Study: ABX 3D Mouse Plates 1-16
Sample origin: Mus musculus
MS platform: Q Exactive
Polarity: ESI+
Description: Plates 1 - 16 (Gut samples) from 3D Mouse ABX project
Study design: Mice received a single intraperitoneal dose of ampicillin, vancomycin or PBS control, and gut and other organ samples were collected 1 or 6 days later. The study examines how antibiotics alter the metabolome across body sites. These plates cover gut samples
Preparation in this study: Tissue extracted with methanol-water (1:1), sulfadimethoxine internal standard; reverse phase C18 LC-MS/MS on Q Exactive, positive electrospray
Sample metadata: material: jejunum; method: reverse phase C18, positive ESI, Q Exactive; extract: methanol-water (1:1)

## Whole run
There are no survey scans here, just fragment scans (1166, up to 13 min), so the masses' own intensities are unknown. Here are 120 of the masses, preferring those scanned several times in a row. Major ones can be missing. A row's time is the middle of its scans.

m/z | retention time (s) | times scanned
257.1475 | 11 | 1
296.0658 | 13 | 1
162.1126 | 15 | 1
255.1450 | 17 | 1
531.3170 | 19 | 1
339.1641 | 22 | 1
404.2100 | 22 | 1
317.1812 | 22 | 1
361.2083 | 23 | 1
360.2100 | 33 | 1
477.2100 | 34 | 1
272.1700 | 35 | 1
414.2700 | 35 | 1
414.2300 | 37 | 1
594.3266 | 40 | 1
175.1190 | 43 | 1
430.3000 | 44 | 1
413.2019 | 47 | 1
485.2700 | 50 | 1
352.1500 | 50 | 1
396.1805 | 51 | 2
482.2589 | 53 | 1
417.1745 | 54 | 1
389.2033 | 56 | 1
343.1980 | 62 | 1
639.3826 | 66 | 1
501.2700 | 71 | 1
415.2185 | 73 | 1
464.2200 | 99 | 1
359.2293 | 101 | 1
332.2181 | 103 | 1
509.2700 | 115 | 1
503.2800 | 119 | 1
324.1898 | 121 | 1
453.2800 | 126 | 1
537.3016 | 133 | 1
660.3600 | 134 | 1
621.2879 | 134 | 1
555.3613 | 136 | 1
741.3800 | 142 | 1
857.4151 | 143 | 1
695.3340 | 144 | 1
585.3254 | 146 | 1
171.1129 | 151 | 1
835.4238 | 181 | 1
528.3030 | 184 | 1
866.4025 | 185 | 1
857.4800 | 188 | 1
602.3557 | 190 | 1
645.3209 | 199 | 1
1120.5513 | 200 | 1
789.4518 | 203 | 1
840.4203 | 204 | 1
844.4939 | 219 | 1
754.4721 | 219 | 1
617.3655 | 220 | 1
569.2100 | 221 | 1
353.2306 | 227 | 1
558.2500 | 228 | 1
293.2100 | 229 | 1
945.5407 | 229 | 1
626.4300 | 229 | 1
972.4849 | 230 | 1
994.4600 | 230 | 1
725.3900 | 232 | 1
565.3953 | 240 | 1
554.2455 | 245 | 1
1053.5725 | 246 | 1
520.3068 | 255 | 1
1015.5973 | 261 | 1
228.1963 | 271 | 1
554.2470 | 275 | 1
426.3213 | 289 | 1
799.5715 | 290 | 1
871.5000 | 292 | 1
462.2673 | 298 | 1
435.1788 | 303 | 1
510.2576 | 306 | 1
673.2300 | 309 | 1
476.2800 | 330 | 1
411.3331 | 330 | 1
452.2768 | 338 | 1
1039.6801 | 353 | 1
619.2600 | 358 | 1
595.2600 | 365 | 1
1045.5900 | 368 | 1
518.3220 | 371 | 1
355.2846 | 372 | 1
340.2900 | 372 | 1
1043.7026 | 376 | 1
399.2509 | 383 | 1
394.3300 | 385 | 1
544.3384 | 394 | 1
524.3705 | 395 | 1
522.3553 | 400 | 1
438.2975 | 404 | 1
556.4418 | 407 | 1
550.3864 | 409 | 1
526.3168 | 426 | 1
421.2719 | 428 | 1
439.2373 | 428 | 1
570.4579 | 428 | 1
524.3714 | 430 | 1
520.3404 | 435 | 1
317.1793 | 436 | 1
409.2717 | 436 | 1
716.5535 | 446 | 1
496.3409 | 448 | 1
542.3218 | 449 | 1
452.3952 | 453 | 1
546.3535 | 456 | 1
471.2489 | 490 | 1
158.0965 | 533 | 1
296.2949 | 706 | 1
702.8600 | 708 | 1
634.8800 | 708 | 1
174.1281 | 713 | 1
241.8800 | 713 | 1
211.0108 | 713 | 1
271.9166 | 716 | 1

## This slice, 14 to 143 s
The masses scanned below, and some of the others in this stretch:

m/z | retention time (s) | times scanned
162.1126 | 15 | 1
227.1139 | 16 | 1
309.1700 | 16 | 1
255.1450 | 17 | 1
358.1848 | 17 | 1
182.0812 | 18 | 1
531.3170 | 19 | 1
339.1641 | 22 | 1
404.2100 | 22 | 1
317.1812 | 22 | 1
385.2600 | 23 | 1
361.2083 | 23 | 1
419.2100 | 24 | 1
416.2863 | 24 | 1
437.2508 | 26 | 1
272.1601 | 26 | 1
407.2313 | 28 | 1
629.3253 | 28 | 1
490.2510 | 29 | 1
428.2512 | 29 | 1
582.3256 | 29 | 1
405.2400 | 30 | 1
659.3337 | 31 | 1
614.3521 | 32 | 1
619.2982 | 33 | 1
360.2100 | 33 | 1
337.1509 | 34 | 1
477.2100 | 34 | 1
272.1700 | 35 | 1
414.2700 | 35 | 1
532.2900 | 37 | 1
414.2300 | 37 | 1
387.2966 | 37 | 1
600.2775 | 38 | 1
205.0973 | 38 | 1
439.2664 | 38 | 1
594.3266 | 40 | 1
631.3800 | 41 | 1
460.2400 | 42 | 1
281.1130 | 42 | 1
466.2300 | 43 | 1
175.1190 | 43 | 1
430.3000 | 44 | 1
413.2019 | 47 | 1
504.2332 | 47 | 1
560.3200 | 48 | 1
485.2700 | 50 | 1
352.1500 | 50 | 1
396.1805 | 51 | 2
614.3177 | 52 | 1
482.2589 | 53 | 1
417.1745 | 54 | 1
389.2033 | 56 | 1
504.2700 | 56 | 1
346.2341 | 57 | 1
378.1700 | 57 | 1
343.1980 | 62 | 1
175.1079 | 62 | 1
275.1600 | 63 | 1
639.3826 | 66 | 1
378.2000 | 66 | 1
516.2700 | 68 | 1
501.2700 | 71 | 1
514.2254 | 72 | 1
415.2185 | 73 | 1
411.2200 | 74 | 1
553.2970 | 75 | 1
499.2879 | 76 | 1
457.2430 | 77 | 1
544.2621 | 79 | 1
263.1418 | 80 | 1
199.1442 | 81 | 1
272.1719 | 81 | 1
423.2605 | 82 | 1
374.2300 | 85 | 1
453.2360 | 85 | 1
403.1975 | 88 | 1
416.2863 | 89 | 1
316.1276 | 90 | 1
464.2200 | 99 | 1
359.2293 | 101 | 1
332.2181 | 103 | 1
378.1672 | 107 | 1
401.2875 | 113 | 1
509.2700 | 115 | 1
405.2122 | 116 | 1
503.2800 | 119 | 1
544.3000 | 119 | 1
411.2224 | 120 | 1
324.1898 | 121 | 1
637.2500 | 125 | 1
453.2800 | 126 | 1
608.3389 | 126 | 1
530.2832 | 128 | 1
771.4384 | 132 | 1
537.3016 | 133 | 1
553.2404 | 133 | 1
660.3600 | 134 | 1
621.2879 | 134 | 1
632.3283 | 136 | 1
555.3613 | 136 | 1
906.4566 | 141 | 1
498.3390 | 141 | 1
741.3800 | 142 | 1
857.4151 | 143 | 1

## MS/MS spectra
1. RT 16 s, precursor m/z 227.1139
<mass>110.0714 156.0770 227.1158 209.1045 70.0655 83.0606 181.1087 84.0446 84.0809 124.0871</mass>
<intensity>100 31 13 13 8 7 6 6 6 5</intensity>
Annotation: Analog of Histidinyl-Isoleucine (CCC(C)C(NC(=O)C(N)Cc1cnc[nH]1)C(=O)O); mass difference -42.0470, -C3H6. (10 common, 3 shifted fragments) Formula C9H14N4O3, [M+H]+. The link is tentative.
Assigned peaks: 70.0655: C4H8N+; 83.0606: C4H7N2+; 84.0446: C4H6NO+; 84.0809: C5H10N+; 110.0714: C5H8N3+; 156.0770: C6H10N3O2+ (C3H5NO lost); 181.1087: C8H13N4O+ (CH2O2 lost); 209.1045: C9H13N4O2+ (H2O lost); 227.1158: C9H15N4O3+ (precursor)

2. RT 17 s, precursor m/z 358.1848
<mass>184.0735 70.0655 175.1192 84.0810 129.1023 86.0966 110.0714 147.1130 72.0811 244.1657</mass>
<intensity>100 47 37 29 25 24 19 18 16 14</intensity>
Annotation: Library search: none. Formula: undetermined. Small ions: 147.1130 C6H15N2O2+, 110.0714 C5H8N3+, 86.0966 C5H12N+, 84.0810 C5H10N+, 72.0811 C4H10N+, 70.0655 C4H8N+. Often a marker: 110.0714 (histidine immonium), 84.0810 (lysine or pipecolate immonium), 70.0655 (proline immonium); isomers are possible.

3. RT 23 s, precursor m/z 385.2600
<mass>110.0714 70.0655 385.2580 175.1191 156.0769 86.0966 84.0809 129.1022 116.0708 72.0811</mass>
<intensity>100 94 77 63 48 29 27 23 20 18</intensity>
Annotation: Best formula C22H32N4O2 as [M+H]+; not identified further.
Assigned peaks: 70.0655: C4H8N+; 72.0811: C4H10N+; 84.0809: C5H10N+; 86.0966: C5H12N+; 110.0714: C5H8N3+; 116.0708: C5H10NO2+; 156.0769: C6H10N3O2+; 175.1191: C6H15N4O2+; 385.2580: C22H33N4O2+ (precursor)

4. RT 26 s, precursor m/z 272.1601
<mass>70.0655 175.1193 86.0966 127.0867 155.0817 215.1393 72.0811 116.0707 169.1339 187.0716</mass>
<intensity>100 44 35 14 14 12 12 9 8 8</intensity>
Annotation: C12H22N3O4+; most likely C12H21N3O4 as [M+H]+. No structure assigned. (p = 0.96). Class: Polypeptides.
Assigned peaks: 70.0655: C4H8N+; 72.0811: C4H10N+; 86.0966: C5H12N+; 116.0707: C5H10NO2+; 127.0867: C6H11N2O+; 155.0817: C7H11N2O2+; 169.1339: C9H17N2O+; 187.0716: C7H11N2O4+ (C5H11N lost); 215.1393: C10H19N2O3+ (C2H3NO lost)

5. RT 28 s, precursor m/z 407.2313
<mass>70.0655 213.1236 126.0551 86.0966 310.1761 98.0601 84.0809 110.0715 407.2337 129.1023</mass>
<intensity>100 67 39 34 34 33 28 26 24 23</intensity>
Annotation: C20H31N4O5+; most likely C20H30N4O5 as [M+H]+. No structure assigned. (p = 0.91).
Assigned peaks: 70.0655: C4H8N+; 84.0809: C5H10N+; 86.0966: C5H12N+; 98.0601: C5H8NO+; 110.0715: C5H8N3+; 126.0551: C6H8NO2+; 213.1236: C10H17N2O3+; 310.1761: C15H24N3O4+ (C5H7NO lost); 407.2337: C20H31N4O5+ (precursor)
Structure candidates for C20H30N4O5 [M+H]+, most likely first: O=C(O)C1CCCN1C(=O)C1CCCN1C(=O)C1CCCN1C(=O)C1CCCN1 (in silico) 22%; not listed 78%

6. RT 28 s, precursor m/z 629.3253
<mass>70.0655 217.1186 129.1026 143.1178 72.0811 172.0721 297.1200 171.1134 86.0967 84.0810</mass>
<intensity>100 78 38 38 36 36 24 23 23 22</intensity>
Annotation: C26H45N8O10+; most likely C26H44N8O10 as [M+H]+. No structure assigned. (p = 0.92).
Assigned peaks: 70.0655: C4H8N+; 72.0811: C4H10N+; 84.0810: C5H10N+; 86.0967: C5H12N+; 143.1178: C7H15N2O+; 171.1134: C8H15N2O2+; 172.0721: C6H10N3O3+; 217.1186: C9H17N2O4+

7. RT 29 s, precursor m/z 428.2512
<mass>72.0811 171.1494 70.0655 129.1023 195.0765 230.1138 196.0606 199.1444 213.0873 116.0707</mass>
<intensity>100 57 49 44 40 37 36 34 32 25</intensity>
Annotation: C19H34N5O6+; most likely C19H33N5O6 as [M+H]+. No structure assigned. (p = 0.99).
Assigned peaks: 70.0655: C4H8N+; 72.0811: C4H10N+; 116.0707: C5H10NO2+; 171.1494: C9H19N2O+; 195.0765: C9H11N2O3+; 196.0606: C9H10NO4+; 199.1444: C10H19N2O2+; 213.0873: C9H13N2O4+; 230.1138: C9H16N3O4+
Structure candidates for C19H33N5O6 [M+H]+, most likely first: CC(C)C(N)C(=O)NC(C(=O)NC(CC(N)=O)C(=O)N1CCCC1C(=O)O)C(C)C (in silico) 20%; not listed 80%

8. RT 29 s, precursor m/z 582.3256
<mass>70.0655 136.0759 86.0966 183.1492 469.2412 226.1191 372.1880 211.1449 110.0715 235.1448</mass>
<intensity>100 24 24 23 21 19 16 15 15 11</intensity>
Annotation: C26H44N7O8+; most likely C26H43N7O8 as [M+H]+. No structure assigned. (p = 0.99). Class: Polypeptides.
Assigned peaks: 70.0655: C4H8N+; 86.0966: C5H12N+; 110.0715: C5H8N3+; 136.0759: C8H10NO+; 183.1492: C10H19N2O+; 211.1449: C11H19N2O2+; 226.1191: C10H16N3O3+; 235.1448: C13H19N2O2+; 372.1880: C15H26N5O6+; 469.2412: C20H33N6O7+

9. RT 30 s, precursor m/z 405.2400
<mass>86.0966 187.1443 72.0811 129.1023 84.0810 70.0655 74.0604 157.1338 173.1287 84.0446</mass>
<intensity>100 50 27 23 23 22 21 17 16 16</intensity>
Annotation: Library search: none. Formula candidates: C22H33N2O5+, score 0.08. Small ions: 173.1287 C8H17N2O2+, 157.1338 C8H17N2O+, 86.0966 C5H12N+, 84.0810 C5H10N+, 84.0446 C4H6NO+, 74.0604 C3H8NO+, 72.0811 C4H10N+, 70.0655 C4H8N+. Often a marker: 86.0966 (leucine or isoleucine immonium), 84.0810 (lysine or pipecolate immonium), 84.0446 (glutamate or glutamine fragment); isomers are possible.

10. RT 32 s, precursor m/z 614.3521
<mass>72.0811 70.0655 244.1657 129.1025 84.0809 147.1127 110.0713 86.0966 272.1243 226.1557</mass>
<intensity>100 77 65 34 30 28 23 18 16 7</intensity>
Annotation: C27H48N7O9+; most likely C27H47N7O9 as [M+H]+. No structure assigned. (p = 0.99).
Assigned peaks: 70.0655: C4H8N+; 72.0811: C4H10N+; 84.0809: C5H10N+; 86.0966: C5H12N+; 110.0713: C5H8N3+; 147.1127: C6H15N2O2+; 226.1557: C11H20N3O2+; 244.1657: C11H22N3O3+; 272.1243: C11H18N3O5+

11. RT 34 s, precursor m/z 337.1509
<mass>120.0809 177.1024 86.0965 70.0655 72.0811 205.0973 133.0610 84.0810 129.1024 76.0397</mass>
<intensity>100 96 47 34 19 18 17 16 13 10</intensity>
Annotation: Composition C15H21N4O5+; not identified further. (p = 1.00). Class: Polypeptides.
Assigned peaks: 70.0655: C4H8N+; 72.0811: C4H10N+; 76.0397: C2H6NO2+; 84.0810: C5H10N+; 86.0965: C5H12N+; 120.0809: C8H10N+; 133.0610: C4H9N2O3+; 177.1024: C10H13N2O+; 205.0973: C11H13N2O2+

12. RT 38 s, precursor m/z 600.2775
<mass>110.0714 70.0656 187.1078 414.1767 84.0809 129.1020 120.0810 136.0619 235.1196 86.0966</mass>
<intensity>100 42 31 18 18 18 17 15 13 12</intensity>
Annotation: C28H38N7O8+; most likely C28H37N7O8 as [M+H]+. No structure assigned. (p = 0.77). Class: Polypeptides.
Assigned peaks: 70.0656: C4H8N+; 84.0809: C5H10N+; 86.0966: C5H12N+; 110.0714: C5H8N3+; 120.0810: C8H10N+; 136.0619: C5H6N5+; 187.1078: C8H15N2O3+; 235.1196: C11H15N4O2+; 414.1767: C20H24N5O5+

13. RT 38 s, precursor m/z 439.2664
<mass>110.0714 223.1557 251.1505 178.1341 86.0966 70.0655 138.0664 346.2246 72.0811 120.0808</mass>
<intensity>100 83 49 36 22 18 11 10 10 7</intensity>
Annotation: C20H35N6O5+; most likely C20H34N6O5 as [M+H]+. No structure assigned. (p = 0.99). Class: Polypeptides.
Assigned peaks: 70.0655: C4H8N+; 72.0811: C4H10N+; 86.0966: C5H12N+; 110.0714: C5H8N3+; 120.0808: C8H10N+; 138.0664: C6H8N3O+; 178.1341: C10H16N3+; 223.1557: C11H19N4O+; 251.1505: C12H19N4O2+; 346.2246: C18H28N5O2+ (C2H7NO3 lost)

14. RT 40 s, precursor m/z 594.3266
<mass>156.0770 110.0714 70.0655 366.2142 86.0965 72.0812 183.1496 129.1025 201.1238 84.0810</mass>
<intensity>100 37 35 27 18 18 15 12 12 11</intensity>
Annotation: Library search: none. Formula: undetermined. Small ions: 156.0770 C6H10N3O2+, 110.0714 C5H8N3+, 86.0965 C5H12N+, 84.0810 C5H10N+, 72.0812 C4H10N+, 70.0655 C4H8N+. Often a marker: 110.0714 (histidine immonium), 86.0965 (leucine or isoleucine immonium), 70.0655 (proline immonium); isomers are possible.

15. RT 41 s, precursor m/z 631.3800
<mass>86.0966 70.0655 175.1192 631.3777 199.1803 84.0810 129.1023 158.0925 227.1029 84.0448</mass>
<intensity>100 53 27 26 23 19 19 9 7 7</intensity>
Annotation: Composition C27H51N8O9+; not identified further. (p = 0.94). Class: Polypeptides.
Assigned peaks: 70.0655: C4H8N+; 84.0448: C4H6NO+; 84.0810: C5H10N+; 86.0966: C5H12N+; 158.0925: C6H12N3O2+; 175.1192: C6H15N4O2+; 199.1803: C11H23N2O+; 227.1029: C10H15N2O4+; 631.3777: C27H51N8O9+ (precursor)

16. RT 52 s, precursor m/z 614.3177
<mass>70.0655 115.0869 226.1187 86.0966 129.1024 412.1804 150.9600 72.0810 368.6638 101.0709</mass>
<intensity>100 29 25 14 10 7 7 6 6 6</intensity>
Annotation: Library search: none. Formula: undetermined. Small ions: 115.0869 C5H11N2O+, 101.0709 C4H9N2O+, 86.0966 C5H12N+, 72.0810 C4H10N+, 70.0655 C4H8N+. Often a marker: 70.0655 (proline immonium); isomers are possible.

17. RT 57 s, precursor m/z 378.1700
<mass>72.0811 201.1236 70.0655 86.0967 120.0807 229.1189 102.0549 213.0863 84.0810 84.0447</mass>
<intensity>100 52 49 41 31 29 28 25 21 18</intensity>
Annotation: C15H28N3O6S+; most likely C15H27N3O6S as [M+H]+. No structure assigned. (p = 0.98). Class: Polypeptides.
Assigned peaks: 70.0655: C4H8N+; 72.0811: C4H10N+; 84.0447: C4H6NO+; 84.0810: C5H10N+; 86.0967: C5H12N+; 102.0549: C4H8NO2+; 120.0807: C8H10N+; 201.1236: C9H17N2O3+; 213.0863: C9H13N2O4+; 229.1189: C10H17N2O4+
Structure candidates for C15H27N3O6S [M+H]+, most likely first: Val-Glu-Met, CSCCC(NC(=O)C(CCC(=O)O)NC(=O)C(N)C(C)C)C(=O)O 50%; not listed 50%

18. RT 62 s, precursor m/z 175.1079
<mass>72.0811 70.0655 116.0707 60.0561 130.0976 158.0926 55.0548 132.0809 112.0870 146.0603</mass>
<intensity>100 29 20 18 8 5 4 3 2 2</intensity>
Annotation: C7H15N2O3+; most likely C7H14N2O3 as [M+H]+. No structure assigned. (p = 0.95). Class: Carboxylic acids and derivatives.
Assigned peaks: 55.0548: C4H7+; 70.0655: C4H8N+; 72.0811: C4H10N+; 116.0707: C5H10NO2+ (C2H5NO lost)
Structure candidates for C7H14N2O3 [M+H]+, most likely first: Gly-Val, CC(C)C(NC(=O)CN)C(=O)O 48%; not listed 52%

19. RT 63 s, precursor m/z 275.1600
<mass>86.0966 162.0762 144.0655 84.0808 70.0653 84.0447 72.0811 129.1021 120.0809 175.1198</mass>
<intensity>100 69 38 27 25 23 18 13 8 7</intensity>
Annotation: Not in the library, but it fragments like Leu-Glu (CC(C)CC(N)C(=O)NC(CCC(=O)O)C(=O)O) offset by +14.0157 = +CH2. 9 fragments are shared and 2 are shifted. So [M+H]+ of C12H22N2O5. Probably one more CH2 (methylated form or homolog); the site is not known. The link is tentative.
Assigned peaks: 70.0653: C4H8N+; 72.0811: C4H10N+; 84.0447: C4H6NO+; 84.0808: C5H10N+; 86.0966: C5H12N+; 144.0655: C6H10NO3+; 162.0762: C6H12NO4+

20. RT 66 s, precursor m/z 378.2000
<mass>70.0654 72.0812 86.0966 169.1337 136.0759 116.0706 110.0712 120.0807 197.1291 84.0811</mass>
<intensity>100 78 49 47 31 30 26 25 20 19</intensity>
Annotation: Composition C17H29N3NaO5+; not identified further. Another ion of the same compound would help confirm this. (p = 0.91).
Assigned peaks: 70.0654: C4H8N+; 72.0812: C4H10N+; 84.0811: C5H10N+; 86.0966: C5H12N+; 110.0712: C5H8N3+; 116.0706: C5H10NO2+; 120.0807: C8H10N+; 136.0759: C8H10NO+; 169.1337: C9H17N2O+; 197.1291: C10H17N2O2+

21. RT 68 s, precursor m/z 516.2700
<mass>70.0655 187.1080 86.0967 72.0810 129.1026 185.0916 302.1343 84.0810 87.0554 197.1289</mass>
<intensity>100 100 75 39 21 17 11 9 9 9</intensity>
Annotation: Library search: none. Formula candidates: C27H38N3O7+, score 0.19. Small ions: 87.0554 C3H7N2O+, 86.0967 C5H12N+, 84.0810 C5H10N+, 72.0810 C4H10N+, 70.0655 C4H8N+. Often a marker: 86.0967 (leucine or isoleucine immonium), 70.0655 (proline immonium); isomers are possible.

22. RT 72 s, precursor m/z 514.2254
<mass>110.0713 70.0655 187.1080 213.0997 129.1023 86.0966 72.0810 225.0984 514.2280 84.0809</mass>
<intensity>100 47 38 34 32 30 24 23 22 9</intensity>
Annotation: C20H32N7O9+; most likely C20H31N7O9 as [M+H]+. No structure assigned. (p = 0.96). Class: Polypeptides.
Assigned peaks: 70.0655: C4H8N+; 72.0810: C4H10N+; 84.0809: C5H10N+; 86.0966: C5H12N+; 110.0713: C5H8N3+; 187.1080: C8H15N2O3+; 213.0997: C10H15NO4+•; 225.0984: C9H13N4O3+; 514.2280: C20H32N7O9+ (precursor)
Structure candidates for C20H31N7O9 [M+H]+, most likely first: CC(C)C(NC(=O)C(N)CC(=O)O)C(=O)NC(CO)C(=O)NC(Cc1cnc[nH]1)C(=O)NCC(=O)O (in silico) 21%; not listed 79%

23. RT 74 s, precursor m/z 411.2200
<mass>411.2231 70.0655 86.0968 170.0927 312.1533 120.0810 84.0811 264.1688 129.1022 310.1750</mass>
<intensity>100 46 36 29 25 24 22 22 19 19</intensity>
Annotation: C17H32N4NaO6+; most likely C17H32N4O6 as [M+Na]+. No structure assigned. (p = 0.93).
Assigned peaks: 70.0655: C4H8N+; 84.0811: C5H10N+; 86.0968: C5H12N+; 120.0810: C8H10N+; 170.0927: C7H12N3O2+; 264.1688: C12H23N3NaO2+; 310.1750: C13H25N3NaO4+; 312.1533: C12H23N3NaO5+ (C5H9NO lost); 411.2231: C17H32N4NaO6+ (precursor)

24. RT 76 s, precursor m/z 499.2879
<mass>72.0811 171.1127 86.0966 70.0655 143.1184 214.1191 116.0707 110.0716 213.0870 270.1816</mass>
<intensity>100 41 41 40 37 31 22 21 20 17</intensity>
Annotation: C22H39N6O7+; most likely C22H38N6O7 as [M+H]+. No structure assigned. (p = 0.94).
Assigned peaks: 70.0655: C4H8N+; 72.0811: C4H10N+; 86.0966: C5H12N+; 110.0716: C5H8N3+; 116.0707: C5H10NO2+; 143.1184: C7H15N2O+; 171.1127: C8H15N2O2+; 213.0870: C9H13N2O4+; 214.1191: C9H16N3O3+; 270.1816: C13H24N3O3+
Structure candidates for C22H38N6O7 [M+H]+, most likely first: CC(C)CC(NC(=O)CN)C(=O)NC(C(=O)NC(CC(N)=O)C(=O)N1CCCC1C(=O)O)C(C)C (in silico) 11%; not listed 89%

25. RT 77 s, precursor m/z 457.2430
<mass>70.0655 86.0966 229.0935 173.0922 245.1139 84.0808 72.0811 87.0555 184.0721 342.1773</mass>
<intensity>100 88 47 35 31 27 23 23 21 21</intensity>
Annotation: C19H33N6O7+; most likely C19H32N6O7 as [M+H]+. No structure assigned. (p = 0.94). Class: Polypeptides.
Assigned peaks: 70.0655: C4H8N+; 72.0811: C4H10N+; 84.0808: C5H10N+; 86.0966: C5H12N+; 87.0555: C3H7N2O+; 173.0922: C7H13N2O3+; 229.0935: C8H13N4O4+; 342.1773: C14H24N5O5+
Structure candidates for C19H32N6O7 [M+H]+, most likely first: CC(C)CC(NC(=O)C(CC(N)=O)NC(=O)C(N)CC(N)=O)C(=O)N1CCCC1C(=O)O (in silico) 11%; CCC(C)C(NC(=O)C(CC(N)=O)NC(=O)C(N)CC(N)=O)C(=O)N1CCCC1C(=O)O (in silico) 5%; not listed 84%

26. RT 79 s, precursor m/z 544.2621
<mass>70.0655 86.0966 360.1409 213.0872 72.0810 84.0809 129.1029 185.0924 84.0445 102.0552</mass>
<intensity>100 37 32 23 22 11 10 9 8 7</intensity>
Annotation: C23H38N5O10+; most likely C23H37N5O10 as [M+H]+. No structure assigned. (p = 0.99). Class: Polypeptides.
Assigned peaks: 70.0655: C4H8N+; 72.0810: C4H10N+; 84.0445: C4H6NO+; 84.0809: C5H10N+; 86.0966: C5H12N+; 102.0552: C4H8NO2+; 185.0924: C8H13N2O3+; 213.0872: C9H13N2O4+; 360.1409: C14H22N3O8+

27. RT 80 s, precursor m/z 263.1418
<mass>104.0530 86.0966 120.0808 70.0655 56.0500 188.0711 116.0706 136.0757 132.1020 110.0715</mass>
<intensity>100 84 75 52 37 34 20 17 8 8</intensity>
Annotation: C11H23N2O3S+; most likely C11H22N2O3S as [M+H]+. No structure assigned. (p = 0.95). Class: Carboxylic acids and derivatives.
Assigned peaks: 56.0500: C3H6N+; 70.0655: C4H8N+; 86.0966: C5H12N+; 104.0530: C4H10NS+; 116.0706: C5H10NO2+; 120.0808: C8H10N+; 132.1020: C6H14NO2+; 136.0757: C8H10NO+
Structure candidates for C11H22N2O3S [M+H]+, most likely first: methionylisoleucine, CCC(C)C(NC(=O)C(N)CCSC)C(=O)O 42%; not listed 58%

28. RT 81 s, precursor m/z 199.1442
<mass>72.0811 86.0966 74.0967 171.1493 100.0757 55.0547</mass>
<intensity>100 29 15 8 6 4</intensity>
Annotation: Composition C10H19N2O2+; not identified further. (p = 1.00).
Assigned peaks: 72.0811: C4H10N+; 74.0967: C4H12N+; 86.0966: C5H12N+; 100.0757: C5H10NO+ (C5H9NO lost); 171.1493: C9H19N2O+ (CO lost)

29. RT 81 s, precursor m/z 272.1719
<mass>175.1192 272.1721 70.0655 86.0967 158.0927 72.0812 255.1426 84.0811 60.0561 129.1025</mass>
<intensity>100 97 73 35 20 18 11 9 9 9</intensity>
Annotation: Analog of 2-(2-amino-5-carbamimidamidopentanamido)-3-methylpentanoic acid (CCC(C)C(NC(=O)C(N)CCCN=C(N)N)C(=O)O); mass difference -16.0313, -CH4. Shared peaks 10, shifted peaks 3. Formula C11H21N5O3, [M+H]+. The formula is firmer than the structure.
Assigned peaks: 70.0655: C4H8N+; 72.0812: C4H10N+; 84.0811: C5H10N+; 86.0967: C5H12N+; 158.0927: C6H12N3O2+; 175.1192: C6H15N4O2+ (C5H7NO lost); 272.1721: C11H22N5O3+ (precursor)

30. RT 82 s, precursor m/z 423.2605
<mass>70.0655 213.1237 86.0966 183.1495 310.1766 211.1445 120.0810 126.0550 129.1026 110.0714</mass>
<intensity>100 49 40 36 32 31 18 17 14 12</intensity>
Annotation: C21H35N4O5+; most likely C21H34N4O5 as [M+H]+. No structure assigned. (p = 0.99). Class: Polypeptides.
Assigned peaks: 70.0655: C4H8N+; 86.0966: C5H12N+; 110.0714: C5H8N3+; 120.0810: C8H10N+; 126.0550: C6H8NO2+; 183.1495: C10H19N2O+; 211.1445: C11H19N2O2+; 213.1237: C10H17N2O3+; 310.1766: C15H24N3O4+
Structure candidates for C21H34N4O5 [M+H]+, most likely first: CC(C)CC(N)C(=O)N1CCCC1C(=O)N1CCCC1C(=O)N1CCCC1C(=O)O (in silico) 12%; CCC(C)C(N)C(=O)N1CCCC1C(=O)N1CCCC1C(=O)N1CCCC1C(=O)O (in silico) 9%; not listed 79%

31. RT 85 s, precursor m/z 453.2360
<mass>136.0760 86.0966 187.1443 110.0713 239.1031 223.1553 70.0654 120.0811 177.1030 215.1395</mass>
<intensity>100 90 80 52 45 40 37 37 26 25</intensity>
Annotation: C21H33N4O7+; most likely C21H32N4O7 as [M+H]+. No structure assigned. (p = 0.97). Class: Polypeptides.
Assigned peaks: 70.0654: C4H8N+; 86.0966: C5H12N+; 110.0713: C5H8N3+; 120.0811: C8H10N+; 136.0760: C8H10NO+; 177.1030: C10H13N2O+; 187.1443: C9H19N2O2+; 215.1395: C10H19N2O3+; 223.1553: C11H19N4O+; 239.1031: C11H15N2O4+

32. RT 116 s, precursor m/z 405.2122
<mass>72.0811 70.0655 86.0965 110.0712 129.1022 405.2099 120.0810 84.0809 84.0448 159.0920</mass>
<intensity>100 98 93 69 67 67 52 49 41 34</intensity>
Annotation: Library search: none. Formula: undetermined. Small ions: 159.0920 C10H11N2+, 120.0810 C8H10N+, 110.0712 C5H8N3+, 86.0965 C5H12N+, 84.0809 C5H10N+, 84.0448 C4H6NO+, 72.0811 C4H10N+, 70.0655 C4H8N+. Often a marker: 159.0920 (tryptophan immonium), 120.0810 (phenylalanine immonium), 110.0712 (histidine immonium); isomers are possible.

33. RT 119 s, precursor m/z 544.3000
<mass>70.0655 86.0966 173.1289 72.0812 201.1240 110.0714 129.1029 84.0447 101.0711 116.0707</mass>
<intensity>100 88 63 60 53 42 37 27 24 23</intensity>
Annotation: C24H42N5O9+; most likely C24H41N5O9 as [M+H]+. No structure assigned. (p = 0.95).
Assigned peaks: 70.0655: C4H8N+; 72.0812: C4H10N+; 84.0447: C4H6NO+; 86.0966: C5H12N+; 101.0711: C4H9N2O+; 110.0714: C5H8N3+; 116.0707: C5H10NO2+; 173.1289: C8H17N2O2+; 201.1240: C9H17N2O3+

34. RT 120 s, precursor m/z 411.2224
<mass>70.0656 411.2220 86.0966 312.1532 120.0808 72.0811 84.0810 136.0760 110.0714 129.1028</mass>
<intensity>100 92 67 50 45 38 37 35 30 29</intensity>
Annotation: Composition C19H31N4O6+; not identified further. Possibly formed in the source. (p = 0.93).
Assigned peaks: 70.0656: C4H8N+; 72.0811: C4H10N+; 84.0810: C5H10N+; 86.0966: C5H12N+; 110.0714: C5H8N3+; 120.0808: C8H10N+; 136.0760: C8H10NO+; 411.2220: C19H31N4O6+ (precursor)

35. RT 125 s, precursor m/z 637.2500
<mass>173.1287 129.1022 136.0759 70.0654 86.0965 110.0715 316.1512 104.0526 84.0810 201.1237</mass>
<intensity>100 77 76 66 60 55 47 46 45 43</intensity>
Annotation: C24H41N6O12S+; most likely C24H40N6O12S as [M+H]+. No structure assigned. (p = 0.92). Class: Carboxylic acids and derivatives.
Assigned peaks: 70.0654: C4H8N+; 84.0810: C5H10N+; 86.0965: C5H12N+; 104.0526: C4H10NS+; 110.0715: C5H8N3+; 136.0759: C8H10NO+; 173.1287: C8H17N2O2+; 201.1237: C9H17N2O3+; 316.1512: C13H22N3O6+
Structure candidates for C24H40N6O12S [M+H]+, most likely first: CSCCC(NC(=O)C(CC(=O)O)NC(=O)C(CC(C)C)NC(=O)C(N)CO)C(=O)NC(CC(=O)O)C(=O)NCC(=O)O (in silico) 19%; not listed 81%

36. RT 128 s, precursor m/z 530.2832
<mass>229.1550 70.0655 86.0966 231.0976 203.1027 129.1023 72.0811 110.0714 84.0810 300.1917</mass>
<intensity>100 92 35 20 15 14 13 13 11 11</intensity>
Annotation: C23H40N5O9+; most likely C23H39N5O9 as [M+H]+. No structure assigned. (p = 0.98). Class: Polypeptides.
Assigned peaks: 70.0655: C4H8N+; 72.0811: C4H10N+; 84.0810: C5H10N+; 86.0966: C5H12N+; 110.0714: C5H8N3+; 203.1027: C8H15N2O4+; 229.1550: C11H21N2O3+; 231.0976: C9H15N2O5+; 300.1917: C14H26N3O4+

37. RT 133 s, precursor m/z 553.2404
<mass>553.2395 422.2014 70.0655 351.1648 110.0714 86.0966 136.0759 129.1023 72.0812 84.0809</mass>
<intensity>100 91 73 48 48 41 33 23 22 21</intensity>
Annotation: Formula C20H37N6O10P ([M+H]+), rings plus double bonds: 6. No structure assigned.
Assigned peaks: 70.0655: C4H8N+; 72.0812: C4H10N+; 84.0809: C5H10N+; 86.0966: C5H12N+; 110.0714: C5H8N3+; 136.0759: C8H10NO+; 553.2395: C20H38N6O10P+ (precursor)

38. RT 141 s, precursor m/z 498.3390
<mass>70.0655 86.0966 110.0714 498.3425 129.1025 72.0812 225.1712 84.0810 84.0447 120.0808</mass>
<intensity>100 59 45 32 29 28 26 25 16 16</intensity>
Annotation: C23H44N7O5+; most likely C23H43N7O5 as [M+H]+. No structure assigned. (p = 0.89).
Assigned peaks: 70.0655: C4H8N+; 72.0812: C4H10N+; 84.0447: C4H6NO+; 84.0810: C5H10N+; 86.0966: C5H12N+; 110.0714: C5H8N3+; 120.0808: C8H10N+; 225.1712: C11H21N4O+; 498.3425: C23H44N7O5+ (precursor)
Structure candidates for C23H43N7O5 [M+H]+, most likely first: CCC(C)C(NC(=O)C(N)CCCNC(=N)N)C(=O)NC(C(=O)N1CCCC1C(=O)O)C(C)CC (in silico) 4%; CCC(C)C(NC(=O)C(N)CCCNC(=N)N)C(=O)NC(CC(C)C)C(=O)N1CCCC1C(=O)O (in silico) 3%; CCC(C)C(NC(=O)C(CC(C)C)NC(=O)C(N)CCCNC(=N)N)C(=O)N1CCCC1C(=O)O (in silico) 3%; not listed 90%

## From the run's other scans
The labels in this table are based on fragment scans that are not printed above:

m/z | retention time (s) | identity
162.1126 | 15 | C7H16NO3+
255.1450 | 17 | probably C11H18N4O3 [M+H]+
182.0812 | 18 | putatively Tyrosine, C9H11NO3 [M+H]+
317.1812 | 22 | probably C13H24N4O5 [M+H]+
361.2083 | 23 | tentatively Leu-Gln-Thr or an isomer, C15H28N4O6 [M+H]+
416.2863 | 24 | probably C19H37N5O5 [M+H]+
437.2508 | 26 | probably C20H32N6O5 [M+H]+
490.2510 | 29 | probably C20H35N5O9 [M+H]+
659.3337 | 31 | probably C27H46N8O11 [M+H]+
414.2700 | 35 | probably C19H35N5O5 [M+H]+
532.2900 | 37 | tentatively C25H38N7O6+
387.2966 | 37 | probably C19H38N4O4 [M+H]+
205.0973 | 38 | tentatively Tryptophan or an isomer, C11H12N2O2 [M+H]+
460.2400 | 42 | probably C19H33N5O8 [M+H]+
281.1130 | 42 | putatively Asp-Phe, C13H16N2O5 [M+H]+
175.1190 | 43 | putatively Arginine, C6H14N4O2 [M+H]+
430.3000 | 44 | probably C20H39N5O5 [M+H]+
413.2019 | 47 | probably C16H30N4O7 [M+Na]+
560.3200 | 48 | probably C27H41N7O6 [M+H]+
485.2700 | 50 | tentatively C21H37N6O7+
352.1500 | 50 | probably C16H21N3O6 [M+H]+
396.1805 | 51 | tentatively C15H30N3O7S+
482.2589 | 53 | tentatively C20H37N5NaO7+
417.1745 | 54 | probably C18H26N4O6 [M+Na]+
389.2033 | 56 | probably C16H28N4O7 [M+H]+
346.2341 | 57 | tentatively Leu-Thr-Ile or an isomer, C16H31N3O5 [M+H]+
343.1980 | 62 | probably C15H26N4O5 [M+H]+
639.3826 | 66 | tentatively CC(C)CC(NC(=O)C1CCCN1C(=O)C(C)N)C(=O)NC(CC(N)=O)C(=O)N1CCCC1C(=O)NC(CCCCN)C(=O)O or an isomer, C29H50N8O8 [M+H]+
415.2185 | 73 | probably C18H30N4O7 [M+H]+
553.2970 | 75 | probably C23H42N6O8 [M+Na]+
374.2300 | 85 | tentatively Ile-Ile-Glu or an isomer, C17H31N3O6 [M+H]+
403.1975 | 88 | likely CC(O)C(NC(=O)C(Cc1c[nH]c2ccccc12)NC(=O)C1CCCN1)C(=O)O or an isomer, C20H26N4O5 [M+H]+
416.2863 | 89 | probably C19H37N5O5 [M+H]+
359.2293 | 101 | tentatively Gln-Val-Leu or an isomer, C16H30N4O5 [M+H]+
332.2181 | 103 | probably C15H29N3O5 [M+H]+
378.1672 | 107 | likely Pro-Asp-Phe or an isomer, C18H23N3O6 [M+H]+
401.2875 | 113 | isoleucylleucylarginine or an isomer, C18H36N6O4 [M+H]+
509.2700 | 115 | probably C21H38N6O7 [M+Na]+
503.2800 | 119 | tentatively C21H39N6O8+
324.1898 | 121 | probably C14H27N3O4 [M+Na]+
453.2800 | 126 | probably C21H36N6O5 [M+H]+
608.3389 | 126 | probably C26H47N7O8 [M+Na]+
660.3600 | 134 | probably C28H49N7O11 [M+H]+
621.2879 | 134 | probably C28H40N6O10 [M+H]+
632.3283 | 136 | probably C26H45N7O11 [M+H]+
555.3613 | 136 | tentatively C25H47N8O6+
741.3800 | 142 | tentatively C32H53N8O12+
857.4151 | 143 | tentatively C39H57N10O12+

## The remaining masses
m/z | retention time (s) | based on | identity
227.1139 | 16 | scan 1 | probably C9H14N4O3 [M+H]+
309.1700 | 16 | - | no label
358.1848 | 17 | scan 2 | no label
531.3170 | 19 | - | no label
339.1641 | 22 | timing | probably [M+Na]+ of the molecule that gives 317.1812 (C13H24N4O5)
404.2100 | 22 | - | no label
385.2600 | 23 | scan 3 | probably C22H32N4O2 [M+H]+
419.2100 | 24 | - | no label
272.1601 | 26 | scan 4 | probably C12H21N3O4 [M+H]+
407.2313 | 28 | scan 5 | probably C20H30N4O5 [M+H]+
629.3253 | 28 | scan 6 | probably C26H44N8O10 [M+H]+
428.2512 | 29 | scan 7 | probably C19H33N5O6 [M+H]+
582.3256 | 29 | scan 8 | probably C26H43N7O8 [M+H]+
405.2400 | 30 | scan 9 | no label
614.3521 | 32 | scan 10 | probably C27H47N7O9 [M+H]+
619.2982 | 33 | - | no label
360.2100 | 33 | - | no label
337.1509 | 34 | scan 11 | C15H21N4O5+
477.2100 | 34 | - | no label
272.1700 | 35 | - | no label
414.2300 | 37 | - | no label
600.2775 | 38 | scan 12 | probably C28H37N7O8 [M+H]+
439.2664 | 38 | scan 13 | probably C20H34N6O5 [M+H]+
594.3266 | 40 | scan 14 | no label
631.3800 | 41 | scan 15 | C27H51N8O9+
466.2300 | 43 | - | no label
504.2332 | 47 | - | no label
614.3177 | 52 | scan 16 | no label
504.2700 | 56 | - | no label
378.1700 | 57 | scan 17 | probably C15H27N3O6S [M+H]+
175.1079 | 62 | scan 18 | probably C7H14N2O3 [M+H]+
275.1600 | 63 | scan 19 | probably C12H22N2O5 [M+H]+
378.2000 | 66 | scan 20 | probably C17H29N3NaO5+
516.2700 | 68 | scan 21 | no label
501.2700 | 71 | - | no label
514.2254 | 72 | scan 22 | probably C20H31N7O9 [M+H]+
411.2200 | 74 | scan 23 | probably C17H32N4O6 [M+Na]+
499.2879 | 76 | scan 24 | probably C22H38N6O7 [M+H]+
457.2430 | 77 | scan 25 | probably C19H32N6O7 [M+H]+
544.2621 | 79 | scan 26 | probably C23H37N5O10 [M+H]+
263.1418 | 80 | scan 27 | probably C11H22N2O3S [M+H]+
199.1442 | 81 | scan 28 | C10H19N2O2+
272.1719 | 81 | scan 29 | probably C11H21N5O3 [M+H]+
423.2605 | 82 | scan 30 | probably C21H34N4O5 [M+H]+
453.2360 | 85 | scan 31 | probably C21H32N4O7 [M+H]+
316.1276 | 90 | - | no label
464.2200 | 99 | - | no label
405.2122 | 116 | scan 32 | no label
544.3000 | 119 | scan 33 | probably C24H41N5O9 [M+H]+
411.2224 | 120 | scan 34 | probably C19H31N4O6+
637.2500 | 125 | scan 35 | probably C24H40N6O12S [M+H]+
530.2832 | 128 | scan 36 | probably C23H39N5O9 [M+H]+
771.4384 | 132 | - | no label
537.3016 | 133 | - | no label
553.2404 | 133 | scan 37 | probably C20H37N6O10P [M+H]+
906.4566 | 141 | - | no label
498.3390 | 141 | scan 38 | probably C23H43N7O5 [M+H]+

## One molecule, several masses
- At 22 s, 2 masses probably come from one molecule, C13H24N4O5: 317.1812 [M+H]+ and 339.1641 [M+Na]+.